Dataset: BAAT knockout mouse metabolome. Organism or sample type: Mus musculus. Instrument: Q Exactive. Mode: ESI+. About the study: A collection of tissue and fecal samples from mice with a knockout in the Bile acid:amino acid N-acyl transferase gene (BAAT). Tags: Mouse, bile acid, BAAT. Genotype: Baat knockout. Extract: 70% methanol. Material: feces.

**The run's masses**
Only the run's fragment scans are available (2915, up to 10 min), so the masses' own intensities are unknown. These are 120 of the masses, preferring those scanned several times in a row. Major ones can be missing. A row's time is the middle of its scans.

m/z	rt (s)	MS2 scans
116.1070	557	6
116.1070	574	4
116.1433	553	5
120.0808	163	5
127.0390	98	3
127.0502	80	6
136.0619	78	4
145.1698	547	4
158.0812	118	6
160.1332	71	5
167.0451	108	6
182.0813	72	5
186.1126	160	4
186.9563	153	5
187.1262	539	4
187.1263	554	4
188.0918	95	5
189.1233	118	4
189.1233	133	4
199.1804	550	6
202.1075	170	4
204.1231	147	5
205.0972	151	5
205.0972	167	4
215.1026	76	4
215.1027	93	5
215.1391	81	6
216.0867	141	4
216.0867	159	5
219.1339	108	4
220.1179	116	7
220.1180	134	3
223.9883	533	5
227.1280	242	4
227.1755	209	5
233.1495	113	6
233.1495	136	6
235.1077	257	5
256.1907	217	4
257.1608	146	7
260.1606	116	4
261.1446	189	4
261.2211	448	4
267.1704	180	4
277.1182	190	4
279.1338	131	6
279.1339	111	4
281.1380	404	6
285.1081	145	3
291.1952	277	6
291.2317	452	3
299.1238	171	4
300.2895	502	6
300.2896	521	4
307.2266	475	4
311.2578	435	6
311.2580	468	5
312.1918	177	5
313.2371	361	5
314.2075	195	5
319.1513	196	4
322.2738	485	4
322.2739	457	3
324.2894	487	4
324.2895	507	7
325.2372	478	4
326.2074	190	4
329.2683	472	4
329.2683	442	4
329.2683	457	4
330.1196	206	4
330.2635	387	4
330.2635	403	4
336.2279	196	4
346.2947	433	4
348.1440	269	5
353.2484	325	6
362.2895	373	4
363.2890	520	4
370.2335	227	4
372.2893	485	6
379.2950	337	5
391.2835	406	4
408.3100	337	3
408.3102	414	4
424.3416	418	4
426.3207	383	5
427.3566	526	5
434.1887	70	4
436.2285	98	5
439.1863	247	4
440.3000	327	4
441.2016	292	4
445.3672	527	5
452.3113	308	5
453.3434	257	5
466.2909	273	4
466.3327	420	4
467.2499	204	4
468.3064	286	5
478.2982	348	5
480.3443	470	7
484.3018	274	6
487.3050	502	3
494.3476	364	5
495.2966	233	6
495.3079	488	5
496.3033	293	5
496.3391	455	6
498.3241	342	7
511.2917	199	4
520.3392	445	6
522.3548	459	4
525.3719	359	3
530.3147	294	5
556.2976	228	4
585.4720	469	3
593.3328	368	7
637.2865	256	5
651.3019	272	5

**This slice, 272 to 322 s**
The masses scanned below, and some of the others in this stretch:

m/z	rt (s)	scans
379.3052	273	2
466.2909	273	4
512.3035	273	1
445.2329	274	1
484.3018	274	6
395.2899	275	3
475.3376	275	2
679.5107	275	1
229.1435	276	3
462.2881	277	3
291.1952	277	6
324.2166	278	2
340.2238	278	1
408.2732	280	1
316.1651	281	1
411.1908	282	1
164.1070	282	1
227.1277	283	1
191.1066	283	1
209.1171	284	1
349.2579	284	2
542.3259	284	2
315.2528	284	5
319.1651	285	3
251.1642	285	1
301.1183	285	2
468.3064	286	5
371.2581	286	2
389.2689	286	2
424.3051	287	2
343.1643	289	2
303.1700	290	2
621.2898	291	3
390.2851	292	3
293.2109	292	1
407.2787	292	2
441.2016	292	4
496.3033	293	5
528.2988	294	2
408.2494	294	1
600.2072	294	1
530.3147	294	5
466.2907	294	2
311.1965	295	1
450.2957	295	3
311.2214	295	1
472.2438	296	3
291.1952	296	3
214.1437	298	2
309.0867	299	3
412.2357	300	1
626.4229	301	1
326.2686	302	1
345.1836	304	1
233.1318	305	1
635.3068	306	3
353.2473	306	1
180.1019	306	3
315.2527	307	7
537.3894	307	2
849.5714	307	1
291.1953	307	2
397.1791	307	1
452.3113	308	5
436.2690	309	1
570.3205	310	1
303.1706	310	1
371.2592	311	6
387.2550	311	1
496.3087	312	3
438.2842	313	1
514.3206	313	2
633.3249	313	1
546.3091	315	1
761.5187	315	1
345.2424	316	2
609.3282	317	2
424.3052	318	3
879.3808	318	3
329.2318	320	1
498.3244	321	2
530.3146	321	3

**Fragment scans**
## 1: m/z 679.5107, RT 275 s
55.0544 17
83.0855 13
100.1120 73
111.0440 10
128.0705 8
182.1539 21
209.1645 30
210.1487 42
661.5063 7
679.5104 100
[M+H]+ of C36H66N6O6; best candidate, uncertain: O=C1CCCCC(=O)NCCCCCCNC(=O)CCCCC(=O)NCCCCCCNC(=O)CCCCC(=O)NCCCCCCN1. Estimated probability 0.61.
Annotated peaks: 55.0544 C4H7+; 83.0855 C6H11+; 100.1120 C6H14N+; 111.0440 C6H7O2+; 128.0705 C6H10NO2+; 182.1539 C11H20NO+; 209.1645 C12H21N2O+; 210.1487 C12H20NO2+; 679.5104 precursor
Candidates for C36H66N6O6 [M+H]+, with the chance of each: O=C1CCCCC(=O)NCCCCCCNC(=O)CCCCC(=O)NCCCCCCNC(=O)CCCCC(=O)NCCCCCCN1 (0.61); not listed (0.39)

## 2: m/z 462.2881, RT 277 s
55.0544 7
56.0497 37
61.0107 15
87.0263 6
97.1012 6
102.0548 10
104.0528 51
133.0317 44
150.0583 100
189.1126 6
Ion formula probably C23H44NO6S+. Estimated probability 0.72.
Annotated peaks: 55.0544 C4H7+; 56.0497 C3H6N+; 61.0107 C2H5S+; 87.0263 C4H7S+; 97.1012 C7H13+; 102.0548 C4H8NO2+; 104.0528 C4H10NS+; 133.0317 C5H9O2S+; 150.0583 C5H12NO2S+; 189.1126 C9H17O4+

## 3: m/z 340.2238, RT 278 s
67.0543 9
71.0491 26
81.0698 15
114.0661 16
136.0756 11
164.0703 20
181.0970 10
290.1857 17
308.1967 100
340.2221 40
Precursor loses CH4O to 308.1967. Low-mass fragments fit 136.0756 C8H10NO+, 114.0661 C4H8N3O+, 81.0698 C6H9+, 71.0491 C4H7O+, 67.0543 C5H7+.

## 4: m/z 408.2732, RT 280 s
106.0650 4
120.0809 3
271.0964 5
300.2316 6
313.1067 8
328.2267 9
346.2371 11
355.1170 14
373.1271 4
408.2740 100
Low-mass fragments fit 120.0809 C8H10N+, 106.0650 C7H8N+. Commonly read as 120.0809 (phenylalanine immonium), though other structures fit.

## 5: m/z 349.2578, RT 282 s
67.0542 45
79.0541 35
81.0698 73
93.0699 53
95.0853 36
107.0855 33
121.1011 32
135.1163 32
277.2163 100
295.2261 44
Precursor loses 3 H2O to 295.2261. Low-mass fragments fit 135.1163 C10H15+, 121.1011 C9H13+, 107.0855 C8H11+, 95.0853 C7H11+, 93.0699 C7H9+, 81.0698 C6H9+, 79.0541 C6H7+, 67.0542 C5H7+.

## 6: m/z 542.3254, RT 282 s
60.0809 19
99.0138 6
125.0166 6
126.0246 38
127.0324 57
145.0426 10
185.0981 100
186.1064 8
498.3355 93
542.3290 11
Tentative formulas, best first: C27H48N3O6S+ 0.09. Precursor loses CO2 to 498.3355. Low-mass fragments fit 60.0809 C3H10N+.

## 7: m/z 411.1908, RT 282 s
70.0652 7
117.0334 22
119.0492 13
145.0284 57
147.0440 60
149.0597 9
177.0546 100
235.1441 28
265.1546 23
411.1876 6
[M+H]+ of C23H26N2O5, probably COc1cc(C=CC(=O)NCCCCNC(=O)C=Cc2ccc(O)cc2)ccc1O. Estimated probability 0.73. Class: Cinnamic acids and derivatives.
Annotated peaks: 70.0652 C4H8N+; 117.0334 C8H5O+; 119.0492 C8H7O+ (*C=Cc1ccc(O)cc1); 145.0284 C9H5O2+; 147.0440 C9H7O2+ coumaroyl acylium; 149.0597 C9H9O2+; 177.0546 C10H9O3+ feruloyl acylium; 235.1441 C13H19N2O2+ (*NCCCCNC(=O)C=Cc1ccc(O)cc1); 265.1546 C14H21N2O3+; 411.1876 precursor
Candidates for C23H26N2O5 [M+H]+, with the chance of each: COc1cc(C=CC(=O)NCCCCNC(=O)C=Cc2ccc(O)cc2)ccc1O (0.73); Coumaroyl feruloylputrescine, COc1cc(C=CC(=O)N(CCCCN)C(=O)C=Cc2ccc(O)cc2)ccc1O (0.04); not listed (0.23)

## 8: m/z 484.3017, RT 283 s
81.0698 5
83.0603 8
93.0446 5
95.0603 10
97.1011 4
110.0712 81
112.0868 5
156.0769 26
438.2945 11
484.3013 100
C24H42N3O7+; most likely C24H41N3O7 as [M+H]+. No structure assigned. Estimated probability 0.76. Class: Carboxylic acids and derivatives. A better scan would help confirm this.
Annotated peaks: 81.0698 C6H9+; 83.0603 C4H7N2+; 93.0446 C5H5N2+; 95.0603 C5H7N2+; 97.1011 C7H13+; 110.0712 C5H8N3+; 112.0868 C5H10N3+; 156.0769 C6H10N3O2+; 438.2945 C23H40N3O5+ (loss of CH2O2); 484.3013 precursor

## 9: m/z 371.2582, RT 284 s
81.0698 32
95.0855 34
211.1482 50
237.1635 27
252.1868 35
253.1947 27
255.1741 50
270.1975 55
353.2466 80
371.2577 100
Composition C24H35O3+; not identified further. Estimated probability 0.99. Class: Steroids and steroid derivatives. May be an in-source fragment.
Annotated peaks: 81.0698 C6H9+; 95.0855 C7H11+; 211.1482 C16H19+; 237.1635 C18H21+; 252.1868 C19H24+•; 253.1947 C19H25+; 255.1741 C18H23O+; 270.1975 C19H26O+•; 353.2466 C24H33O2+ (loss of H2O); 371.2577 precursor

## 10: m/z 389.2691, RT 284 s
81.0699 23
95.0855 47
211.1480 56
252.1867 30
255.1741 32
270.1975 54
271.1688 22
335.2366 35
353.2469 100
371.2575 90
Composition C24H37O4+; not identified further. Estimated probability 1.00. Class: Steroids and steroid derivatives.
Annotated peaks: 81.0699 C6H9+; 95.0855 C7H11+; 211.1480 C16H19+; 252.1867 C19H24+•; 255.1741 C18H23O+; 270.1975 C19H26O+•; 271.1688 C18H23O2+; 335.2366 C24H31O+ (loss of 3 H2O); 353.2469 C24H33O2+ (loss of 2 H2O); 371.2575 C24H35O3+ (loss of H2O)

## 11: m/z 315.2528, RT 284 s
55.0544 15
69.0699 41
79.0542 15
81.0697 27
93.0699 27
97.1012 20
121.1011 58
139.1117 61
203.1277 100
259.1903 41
[M+H]+ of Dibutyl sebacate (C18H34O4); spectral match. CCCCOC(=O)CCCCCCCCC(=O)OCCCC. Belongs to Lipids and lipid-like molecules / Fatty Acyls.
Annotated peaks: 55.0544 C4H7+; 69.0699 C5H9+; 79.0542 C6H7+; 81.0697 C6H9+; 93.0699 C7H9+; 97.1012 C7H13+; 121.1011 C9H13+; 139.1117 C9H15O+; 203.1277 C10H19O4+; 259.1903 C14H27O4+ (*OC(=O)CCCCCCCCC(=O)OCCCC)

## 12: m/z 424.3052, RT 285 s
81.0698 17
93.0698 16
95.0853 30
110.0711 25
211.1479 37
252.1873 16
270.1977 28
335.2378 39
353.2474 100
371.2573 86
Composition C24H42NO5+; not identified further. Estimated probability 0.99. Class: Steroids and steroid derivatives.
Annotated peaks: 81.0698 C6H9+; 93.0698 C7H9+; 95.0853 C7H11+; 211.1479 C16H19+; 335.2378 C24H31O+; 353.2474 C24H33O2+; 371.2573 C24H35O3+ (loss of 2 H2O + NH3)

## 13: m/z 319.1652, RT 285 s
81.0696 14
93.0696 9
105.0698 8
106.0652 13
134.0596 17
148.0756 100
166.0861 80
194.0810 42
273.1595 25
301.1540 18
C17H23N2O4+; most likely C17H22N2O4 as [M+H]+. No structure assigned. Estimated probability 0.89.
Annotated peaks: 81.0696 C6H9+; 93.0696 C7H9+; 105.0698 C8H9+; 106.0652 C7H8N+; 134.0596 C8H8NO+; 148.0756 C9H10NO+; 166.0861 C9H12NO2+; 194.0810 C10H12NO3+; 273.1595 C16H21N2O2+ (loss of CH2O2); 301.1540 C17H21N2O3+ (loss of H2O)

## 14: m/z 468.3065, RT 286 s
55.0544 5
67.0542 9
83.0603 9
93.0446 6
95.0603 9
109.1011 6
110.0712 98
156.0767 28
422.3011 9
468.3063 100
C24H42N3O6+; most likely C24H41N3O6 as [M+H]+. No structure assigned. Estimated probability 0.94.
Annotated peaks: 55.0544 C4H7+; 67.0542 C5H7+; 83.0603 C4H7N2+; 93.0446 C5H5N2+; 95.0603 C5H7N2+; 109.1011 C8H13+; 110.0712 C5H8N3+; 156.0767 C6H10N3O2+; 422.3011 C23H40N3O4+ (loss of CH2O2); 468.3063 precursor

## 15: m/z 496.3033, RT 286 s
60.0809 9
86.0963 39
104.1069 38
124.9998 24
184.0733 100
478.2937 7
Lipid PC 15:0 (C23H46NO8P, [M+H]+); chains and positions are not fixed. Estimated probability 0.95.
Annotated peaks: 60.0809 C3H10N+; 86.0963 C5H12N+; 104.1069 C5H14NO+; 124.9998 C2H6O4P+; 184.0733 C5H15NO4P+; 478.2937 C23H45NO7P+ (loss of H2O)

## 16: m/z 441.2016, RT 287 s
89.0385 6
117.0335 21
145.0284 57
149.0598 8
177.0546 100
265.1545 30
[M+H]+ of C24H28N2O6. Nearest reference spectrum Diferuloyl putrescine, COc1cc(C=CC(=O)NCCCCNC(=O)C=Cc2ccc(O)c(OC)c2)ccc1O; the fit is partial, so an isomer is as likely. Class: Benzenoids > Phenols.
Annotated peaks: 117.0335 C8H5O+; 145.0284 C9H5O2+; 149.0598 C9H9O2+; 177.0546 C10H9O3+; 265.1545 C14H21N2O3+

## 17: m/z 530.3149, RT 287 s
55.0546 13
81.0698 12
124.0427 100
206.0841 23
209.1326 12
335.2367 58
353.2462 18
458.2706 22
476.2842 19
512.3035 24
C27H48NO7S+; most likely C27H47NO7S as [M+H]+. No structure assigned. Estimated probability 0.94. Class: Steroids and steroid derivatives.
Annotated peaks: 55.0546 C4H7+; 81.0698 C6H9+; 124.0427 C3H10NO2S+; 206.0841 C8H16NO3S+; 209.1326 C16H17+; 335.2367 C24H31O+; 353.2462 C24H33O2+; 458.2706 C27H40NO3S+; 512.3035 C27H46NO6S+ (loss of H2O)

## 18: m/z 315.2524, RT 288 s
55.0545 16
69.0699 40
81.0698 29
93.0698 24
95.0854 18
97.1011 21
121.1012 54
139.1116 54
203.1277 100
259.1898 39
Neutral formula C18H34O4 ([M+H]+); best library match Dibutyl sebacate, SMILES C(C)CCOC(=O)CCCCCCCCC(=O)OCCCC. Class: Fatty Acyls.
Annotated peaks: 55.0545 C4H7+; 69.0699 C5H9+; 81.0698 C6H9+; 93.0698 C7H9+; 95.0854 C7H11+; 97.1011 C7H13+; 121.1012 C9H13+; 139.1116 C9H15O+; 203.1277 C10H19O4+; 259.1898 C14H27O4+ (*OC(=O)CCCCCCCCC(=O)OCCCC)

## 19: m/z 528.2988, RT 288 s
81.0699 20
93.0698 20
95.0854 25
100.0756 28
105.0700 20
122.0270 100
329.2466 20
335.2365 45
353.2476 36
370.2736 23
C27H46NO7S+; most likely C27H45NO7S as [M+H]+. No structure assigned. Estimated probability 0.97.
Annotated peaks: 81.0699 C6H9+; 93.0698 C7H9+; 95.0854 C7H11+; 100.0756 C5H10NO+; 105.0700 C8H9+; 122.0270 C3H8NO2S+; 329.2466 C22H33O2+; 335.2365 C24H31O+; 353.2476 C24H33O2+; 370.2736 C24H36NO2+

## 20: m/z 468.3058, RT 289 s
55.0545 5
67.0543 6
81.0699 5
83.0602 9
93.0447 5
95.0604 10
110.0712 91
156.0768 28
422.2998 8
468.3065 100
C24H42N3O6+; most likely C24H41N3O6 as [M+H]+. No structure assigned. Estimated probability 0.94.
Annotated peaks: 55.0545 C4H7+; 67.0543 C5H7+; 81.0699 C6H9+; 83.0602 C4H7N2+; 93.0447 C5H5N2+; 95.0604 C5H7N2+; 110.0712 C5H8N3+; 156.0768 C6H10N3O2+; 422.2998 C23H40N3O4+ (loss of CH2O2); 468.3065 precursor

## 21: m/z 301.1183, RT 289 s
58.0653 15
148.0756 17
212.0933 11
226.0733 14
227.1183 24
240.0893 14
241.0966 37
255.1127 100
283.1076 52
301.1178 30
C16H17N2O4+; most likely C16H16N2O4 as [M+H]+. No structure assigned. Estimated probability 0.86.
Annotated peaks: 58.0653 C3H8N+; 148.0756 C9H10NO+; 212.0933 C13H12N2O+•; 226.0733 C13H10N2O2+•; 227.1183 C14H15N2O+ (loss of C2H2O3); 240.0893 C14H12N2O2+•; 241.0966 C14H13N2O2+ (loss of C2H4O2); 255.1127 C15H15N2O2+ (loss of CH2O2); 283.1076 C16H15N2O3+ (loss of H2O); 301.1178 precursor

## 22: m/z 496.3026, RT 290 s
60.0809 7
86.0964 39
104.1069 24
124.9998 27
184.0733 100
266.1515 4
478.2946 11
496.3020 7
Lipid PC 15:0 (C23H46NO8P, [M+H]+); chains and positions are not fixed. Estimated probability 0.95.
Annotated peaks: 60.0809 C3H10N+; 86.0964 C5H12N+; 104.1069 C5H14NO+; 124.9998 C2H6O4P+; 184.0733 C5H15NO4P+; 266.1515 C11H25NO4P+; 496.3020 precursor

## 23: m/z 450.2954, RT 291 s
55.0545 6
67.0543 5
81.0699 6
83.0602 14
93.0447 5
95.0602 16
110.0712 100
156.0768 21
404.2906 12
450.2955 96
C24H40N3O5+; most likely C24H39N3O5 as [M+H]+. No structure assigned. Estimated probability 0.78. Class: Carboxylic acids and derivatives.
Annotated peaks: 55.0545 C4H7+; 67.0543 C5H7+; 81.0699 C6H9+; 83.0602 C4H7N2+; 93.0447 C5H5N2+; 95.0602 C5H7N2+; 110.0712 C5H8N3+; 156.0768 C6H10N3O2+; 404.2906 C23H38N3O3+ (loss of CH2O2); 450.2955 precursor

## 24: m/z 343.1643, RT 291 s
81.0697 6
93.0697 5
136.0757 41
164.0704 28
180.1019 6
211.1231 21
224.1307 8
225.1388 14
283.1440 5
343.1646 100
Composition C19H23N2O4+; not identified further. May be an in-source fragment. Estimated probability 0.94.
Annotated peaks: 81.0697 C6H9+; 93.0697 C7H9+; 136.0757 C8H10NO+; 164.0704 C9H10NO2+; 180.1019 C10H14NO2+; 211.1231 C14H15N2+; 224.1307 C15H16N2+•; 225.1388 C15H17N2+; 283.1440 C17H19N2O2+ (loss of C2H4O2); 343.1646 precursor

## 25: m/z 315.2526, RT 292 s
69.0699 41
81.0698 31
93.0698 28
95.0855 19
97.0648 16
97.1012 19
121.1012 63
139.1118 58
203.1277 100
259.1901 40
Putatively Dibutyl sebacate (C18H34O4, [M+H]+): CCCCOC(=O)CCCCCCCCC(=O)OCCCC. Class: Fatty Acyls.
Annotated peaks: 69.0699 C5H9+; 81.0698 C6H9+; 93.0698 C7H9+; 95.0855 C7H11+; 97.0648 C6H9O+; 97.1012 C7H13+; 121.1012 C9H13+; 139.1118 C9H15O+; 203.1277 C10H19O4+; 259.1901 C14H27O4+ (*OC(=O)CCCCCCCCC(=O)OCCCC)

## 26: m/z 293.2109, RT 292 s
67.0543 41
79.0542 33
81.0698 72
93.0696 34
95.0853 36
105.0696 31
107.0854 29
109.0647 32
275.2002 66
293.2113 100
Composition C18H29O3+; not identified further. Estimated probability 1.00. Class: Fatty Acyls.
Annotated peaks: 67.0543 C5H7+; 79.0542 C6H7+; 81.0698 C6H9+; 93.0696 C7H9+; 95.0853 C7H11+; 105.0696 C8H9+; 107.0854 C8H11+; 109.0647 C7H9O+; 275.2002 C18H27O2+ (loss of H2O); 293.2113 precursor

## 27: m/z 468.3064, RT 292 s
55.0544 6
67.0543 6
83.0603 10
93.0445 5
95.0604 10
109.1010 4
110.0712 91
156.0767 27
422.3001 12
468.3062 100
C24H42N3O6+; most likely C24H41N3O6 as [M+H]+. No structure assigned. Estimated probability 0.92.
Annotated peaks: 55.0544 C4H7+; 67.0543 C5H7+; 83.0603 C4H7N2+; 93.0445 C5H5N2+; 95.0604 C5H7N2+; 109.1010 C8H13+; 110.0712 C5H8N3+; 156.0767 C6H10N3O2+; 422.3001 C23H40N3O4+ (loss of CH2O2); 468.3062 precursor

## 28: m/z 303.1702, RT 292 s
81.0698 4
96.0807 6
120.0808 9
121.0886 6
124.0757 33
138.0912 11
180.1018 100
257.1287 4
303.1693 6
Composition C17H23N2O3+; not identified further. Estimated probability 0.99.
Annotated peaks: 81.0698 C6H9+; 96.0807 C6H10N+; 120.0808 C8H10N+; 124.0757 C7H10NO+; 138.0912 C8H12NO+; 180.1018 C10H14NO2+; 257.1287 C15H17N2O2+ (loss of C2H6O); 303.1693 precursor

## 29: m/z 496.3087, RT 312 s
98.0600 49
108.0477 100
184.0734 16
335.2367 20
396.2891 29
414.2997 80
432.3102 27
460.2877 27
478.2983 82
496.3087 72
Composition C27H46NO5S+; not identified further. Estimated probability 0.97. Class: Steroids and steroid derivatives.
Annotated peaks: 98.0600 C5H8NO+; 108.0477 C3H10NOS+; 335.2367 C24H31O+; 396.2891 C26H38NO2+; 414.2997 C26H40NO3+; 432.3102 C26H42NO4+ (loss of CH4OS); 460.2877 C27H42NO3S+ (loss of 2 H2O); 478.2983 C27H44NO4S+ (loss of H2O); 496.3087 precursor

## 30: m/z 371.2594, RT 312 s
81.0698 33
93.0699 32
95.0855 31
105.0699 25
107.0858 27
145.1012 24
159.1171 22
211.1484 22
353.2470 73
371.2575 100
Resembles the [M+H-H2O]+ spectrum of Gitoxigenin (CC12CCC(O)CC1CCC1C2CCC2(C)C(C3=CC(=O)OC3)C(O)CC12O, m/z 373.2373); the precursor differs by +CH2 -O. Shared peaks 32, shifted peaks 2. Ion formula C24H35O3+. The formula is firmer than the structure.
Annotated peaks: 81.0698 C6H9+; 93.0699 C7H9+; 95.0855 C7H11+; 105.0699 C8H9+; 107.0858 C8H11+; 145.1012 C11H13+; 159.1171 C12H15+; 211.1484 C16H19+; 353.2470 C24H33O2+ (loss of H2O); 371.2575 precursor

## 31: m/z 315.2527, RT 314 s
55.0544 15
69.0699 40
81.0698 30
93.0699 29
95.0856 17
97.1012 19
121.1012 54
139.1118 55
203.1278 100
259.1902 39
Neutral formula C18H34O4 ([M+H]+); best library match Dibutyl sebacate, SMILES CCCCOC(=O)CCCCCCCCC(=O)OCCCC. (Fatty Acyls).
Annotated peaks: 55.0544 C4H7+; 69.0699 C5H9+; 81.0698 C6H9+; 93.0699 C7H9+; 95.0856 C7H11+; 97.1012 C7H13+; 121.1012 C9H13+; 139.1118 C9H15O+; 203.1278 C10H19O4+; 259.1902 C14H27O4+ (*OC(=O)CCCCCCCCC(=O)OCCCC)

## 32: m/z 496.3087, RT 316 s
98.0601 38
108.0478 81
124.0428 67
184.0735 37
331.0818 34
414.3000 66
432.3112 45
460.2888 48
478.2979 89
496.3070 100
Formula only (level 4): ion C27H46NO5S+; adduct uncertain.
Annotated peaks: 98.0601 C5H8NO+; 108.0478 C3H10NOS+; 124.0428 C3H10NO2S+; 414.3000 C26H40NO3+; 432.3112 C26H42NO4+ (loss of CH4OS); 460.2888 C27H42NO3S+ (loss of 2 H2O); 478.2979 C27H44NO4S+ (loss of H2O); 496.3070 precursor

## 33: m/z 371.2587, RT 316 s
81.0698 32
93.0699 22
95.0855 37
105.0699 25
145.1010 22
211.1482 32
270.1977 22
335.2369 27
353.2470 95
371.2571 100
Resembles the [M+H-H2O]+ spectrum of Gitoxigenin (CC12CCC(O)CC1CCC1C2CCC2(C)C(C3=CC(=O)OC3)C(O)CC12O, m/z 373.2373); the precursor differs by +CH2 -O. (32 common, 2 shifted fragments) That gives C24H35O3+. Treat the relationship as a lead only.
Annotated peaks: 81.0698 C6H9+; 93.0699 C7H9+; 95.0855 C7H11+; 105.0699 C8H9+; 145.1010 C11H13+; 211.1482 C16H19+; 335.2369 C24H31O+ (loss of 2 H2O); 353.2470 C24H33O2+ (loss of H2O); 371.2571 precursor

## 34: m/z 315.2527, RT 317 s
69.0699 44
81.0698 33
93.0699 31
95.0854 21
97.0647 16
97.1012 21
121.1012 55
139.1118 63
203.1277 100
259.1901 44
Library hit: Dibutyl sebacate; C18H34O4; [M+H]+; CCCCOC(=O)CCCCCCCCC(=O)OCCCC. Class: Lipids and lipid-like molecules > Fatty Acyls.
Annotated peaks: 69.0699 C5H9+; 81.0698 C6H9+; 93.0699 C7H9+; 95.0854 C7H11+; 97.0647 C6H9O+; 97.1012 C7H13+; 121.1012 C9H13+; 139.1118 C9H15O+; 203.1277 C10H19O4+; 259.1901 C14H27O4+ (*OC(=O)CCCCCCCCC(=O)OCCCC)

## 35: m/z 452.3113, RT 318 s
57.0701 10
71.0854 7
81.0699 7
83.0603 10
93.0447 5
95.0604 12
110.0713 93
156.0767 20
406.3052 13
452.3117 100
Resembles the [M+H-H2O]+ spectrum of His-CA (CC(CCC(=O)NC(Cc1c[nH]cn1)C(=O)O)C1CCC2C3C(O)CC4CC(O)CCC4(C)C3CC(O)C12C, m/z 528.3432); the precursor differs by -C6H4. (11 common, 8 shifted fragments) That gives C24H42N3O5+. The link is tentative.
Annotated peaks: 57.0701 C4H9+; 71.0854 C5H11+; 81.0699 C6H9+; 83.0603 C4H7N2+; 93.0447 C5H5N2+; 95.0604 C5H7N2+; 110.0713 C5H8N3+; 156.0767 C6H10N3O2+; 452.3117 precursor

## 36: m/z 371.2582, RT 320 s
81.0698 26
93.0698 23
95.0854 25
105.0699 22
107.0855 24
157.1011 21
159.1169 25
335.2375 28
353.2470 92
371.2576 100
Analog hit: Deoxycholic acid | CC(CCC(=O)O)C1CCC2C3CCC4CC(O)CCC4(C)C3CC(O)C12C | [M+H-H2O]+ | delta -4.0313 | -H4. 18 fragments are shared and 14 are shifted. Ion formula C24H35O3+. The link is tentative.
Annotated peaks: 81.0698 C6H9+; 93.0698 C7H9+; 95.0854 C7H11+; 105.0699 C8H9+; 107.0855 C8H11+; 157.1011 C12H13+; 159.1169 C12H15+; 335.2375 C24H31O+ (loss of 2 H2O); 353.2470 C24H33O2+ (loss of H2O); 371.2576 precursor

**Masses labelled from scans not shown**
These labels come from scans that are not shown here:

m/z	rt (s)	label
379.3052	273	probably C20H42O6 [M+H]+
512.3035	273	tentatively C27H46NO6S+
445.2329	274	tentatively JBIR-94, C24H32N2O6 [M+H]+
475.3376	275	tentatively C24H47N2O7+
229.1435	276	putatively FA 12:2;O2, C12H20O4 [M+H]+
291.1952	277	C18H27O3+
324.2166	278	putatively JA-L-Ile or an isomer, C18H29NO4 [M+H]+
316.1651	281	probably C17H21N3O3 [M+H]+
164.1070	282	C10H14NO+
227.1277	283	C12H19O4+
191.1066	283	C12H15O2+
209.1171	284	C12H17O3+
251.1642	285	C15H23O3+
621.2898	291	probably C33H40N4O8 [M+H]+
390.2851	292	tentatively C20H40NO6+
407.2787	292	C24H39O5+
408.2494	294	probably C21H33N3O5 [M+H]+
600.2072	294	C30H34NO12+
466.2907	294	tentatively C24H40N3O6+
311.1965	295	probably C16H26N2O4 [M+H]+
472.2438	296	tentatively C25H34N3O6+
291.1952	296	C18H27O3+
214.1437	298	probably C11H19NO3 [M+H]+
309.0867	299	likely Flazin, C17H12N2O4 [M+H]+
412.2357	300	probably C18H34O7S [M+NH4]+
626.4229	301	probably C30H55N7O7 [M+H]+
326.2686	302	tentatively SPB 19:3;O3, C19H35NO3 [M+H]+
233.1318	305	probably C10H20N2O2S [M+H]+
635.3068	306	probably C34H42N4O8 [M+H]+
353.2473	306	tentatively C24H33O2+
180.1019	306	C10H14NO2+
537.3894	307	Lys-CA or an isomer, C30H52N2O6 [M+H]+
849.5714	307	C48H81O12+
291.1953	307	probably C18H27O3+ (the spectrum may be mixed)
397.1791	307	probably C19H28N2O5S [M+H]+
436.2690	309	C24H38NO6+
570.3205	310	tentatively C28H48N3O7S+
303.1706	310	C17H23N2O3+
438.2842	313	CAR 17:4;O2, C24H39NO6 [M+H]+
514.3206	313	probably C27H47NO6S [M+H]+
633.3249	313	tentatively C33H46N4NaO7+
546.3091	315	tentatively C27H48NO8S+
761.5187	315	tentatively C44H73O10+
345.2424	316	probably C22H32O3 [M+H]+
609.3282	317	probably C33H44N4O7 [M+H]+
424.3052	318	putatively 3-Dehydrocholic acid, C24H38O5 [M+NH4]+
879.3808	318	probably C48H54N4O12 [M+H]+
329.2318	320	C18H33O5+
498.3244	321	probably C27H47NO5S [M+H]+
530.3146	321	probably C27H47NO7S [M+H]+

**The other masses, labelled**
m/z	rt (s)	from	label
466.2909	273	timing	probably [M+H-H2O]+ of the molecule that gives 484.3018 (C24H41N3O7)
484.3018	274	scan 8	probably C24H41N3O7 [M+H]+
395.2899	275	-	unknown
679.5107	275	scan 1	tentatively O=C1CCCCC(=O)NCCCCCCNC(=O)CCCCC(=O)NCCCCCCNC(=O)CCCCC(=O)NCCCCCCN1, C36H66N6O6 [M+H]+, usually a lab contaminant
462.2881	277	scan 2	tentatively C23H44NO6S+
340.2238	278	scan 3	unknown
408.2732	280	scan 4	unknown
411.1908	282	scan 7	likely COc1cc(C=CC(=O)NCCCCNC(=O)C=Cc2ccc(O)cc2)ccc1O, C23H26N2O5 [M+H]+
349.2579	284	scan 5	unknown
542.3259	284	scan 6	unknown
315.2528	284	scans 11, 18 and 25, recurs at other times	putatively Dibutyl sebacate, C18H34O4 [M+H]+, usually a lab contaminant (perhaps background, or a peak's tail)
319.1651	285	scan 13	probably C17H22N2O4 [M+H]+
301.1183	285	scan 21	probably C16H16N2O4 [M+H]+
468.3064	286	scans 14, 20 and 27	probably C24H41N3O6 [M+H]+
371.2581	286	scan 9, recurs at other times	C24H35O3+ (perhaps background, or a peak's tail)
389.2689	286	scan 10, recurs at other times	C24H37O4+ (perhaps background, or a peak's tail)
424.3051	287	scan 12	C24H42NO5+
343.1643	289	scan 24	probably C19H23N2O4+
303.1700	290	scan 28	C17H23N2O3+
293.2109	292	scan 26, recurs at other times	C18H29O3+ (perhaps background, or a peak's tail)
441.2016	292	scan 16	tentatively Diferuloyl putrescine or an isomer, C24H28N2O6 [M+H]+
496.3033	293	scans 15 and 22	PC 15:0, C23H46NO8P [M+H]+
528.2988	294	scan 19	probably C27H45NO7S [M+H]+
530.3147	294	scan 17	probably C27H47NO7S [M+H]+
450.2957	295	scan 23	probably C24H39N3O5 [M+H]+
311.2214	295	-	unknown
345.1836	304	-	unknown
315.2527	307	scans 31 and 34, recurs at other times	putatively Dibutyl sebacate, C18H34O4 [M+H]+, usually a lab contaminant (perhaps background, or a peak's tail)
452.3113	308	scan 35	C24H42N3O5+
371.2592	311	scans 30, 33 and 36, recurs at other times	C24H35O3+ (perhaps background, or a peak's tail)
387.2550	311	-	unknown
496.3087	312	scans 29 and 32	C27H46NO5S+

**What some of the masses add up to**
- At 274 s, 2 masses probably come from one molecule, C24H41N3O7: 484.3018 [M+H]+ and 466.2909 [M+H-H2O]+.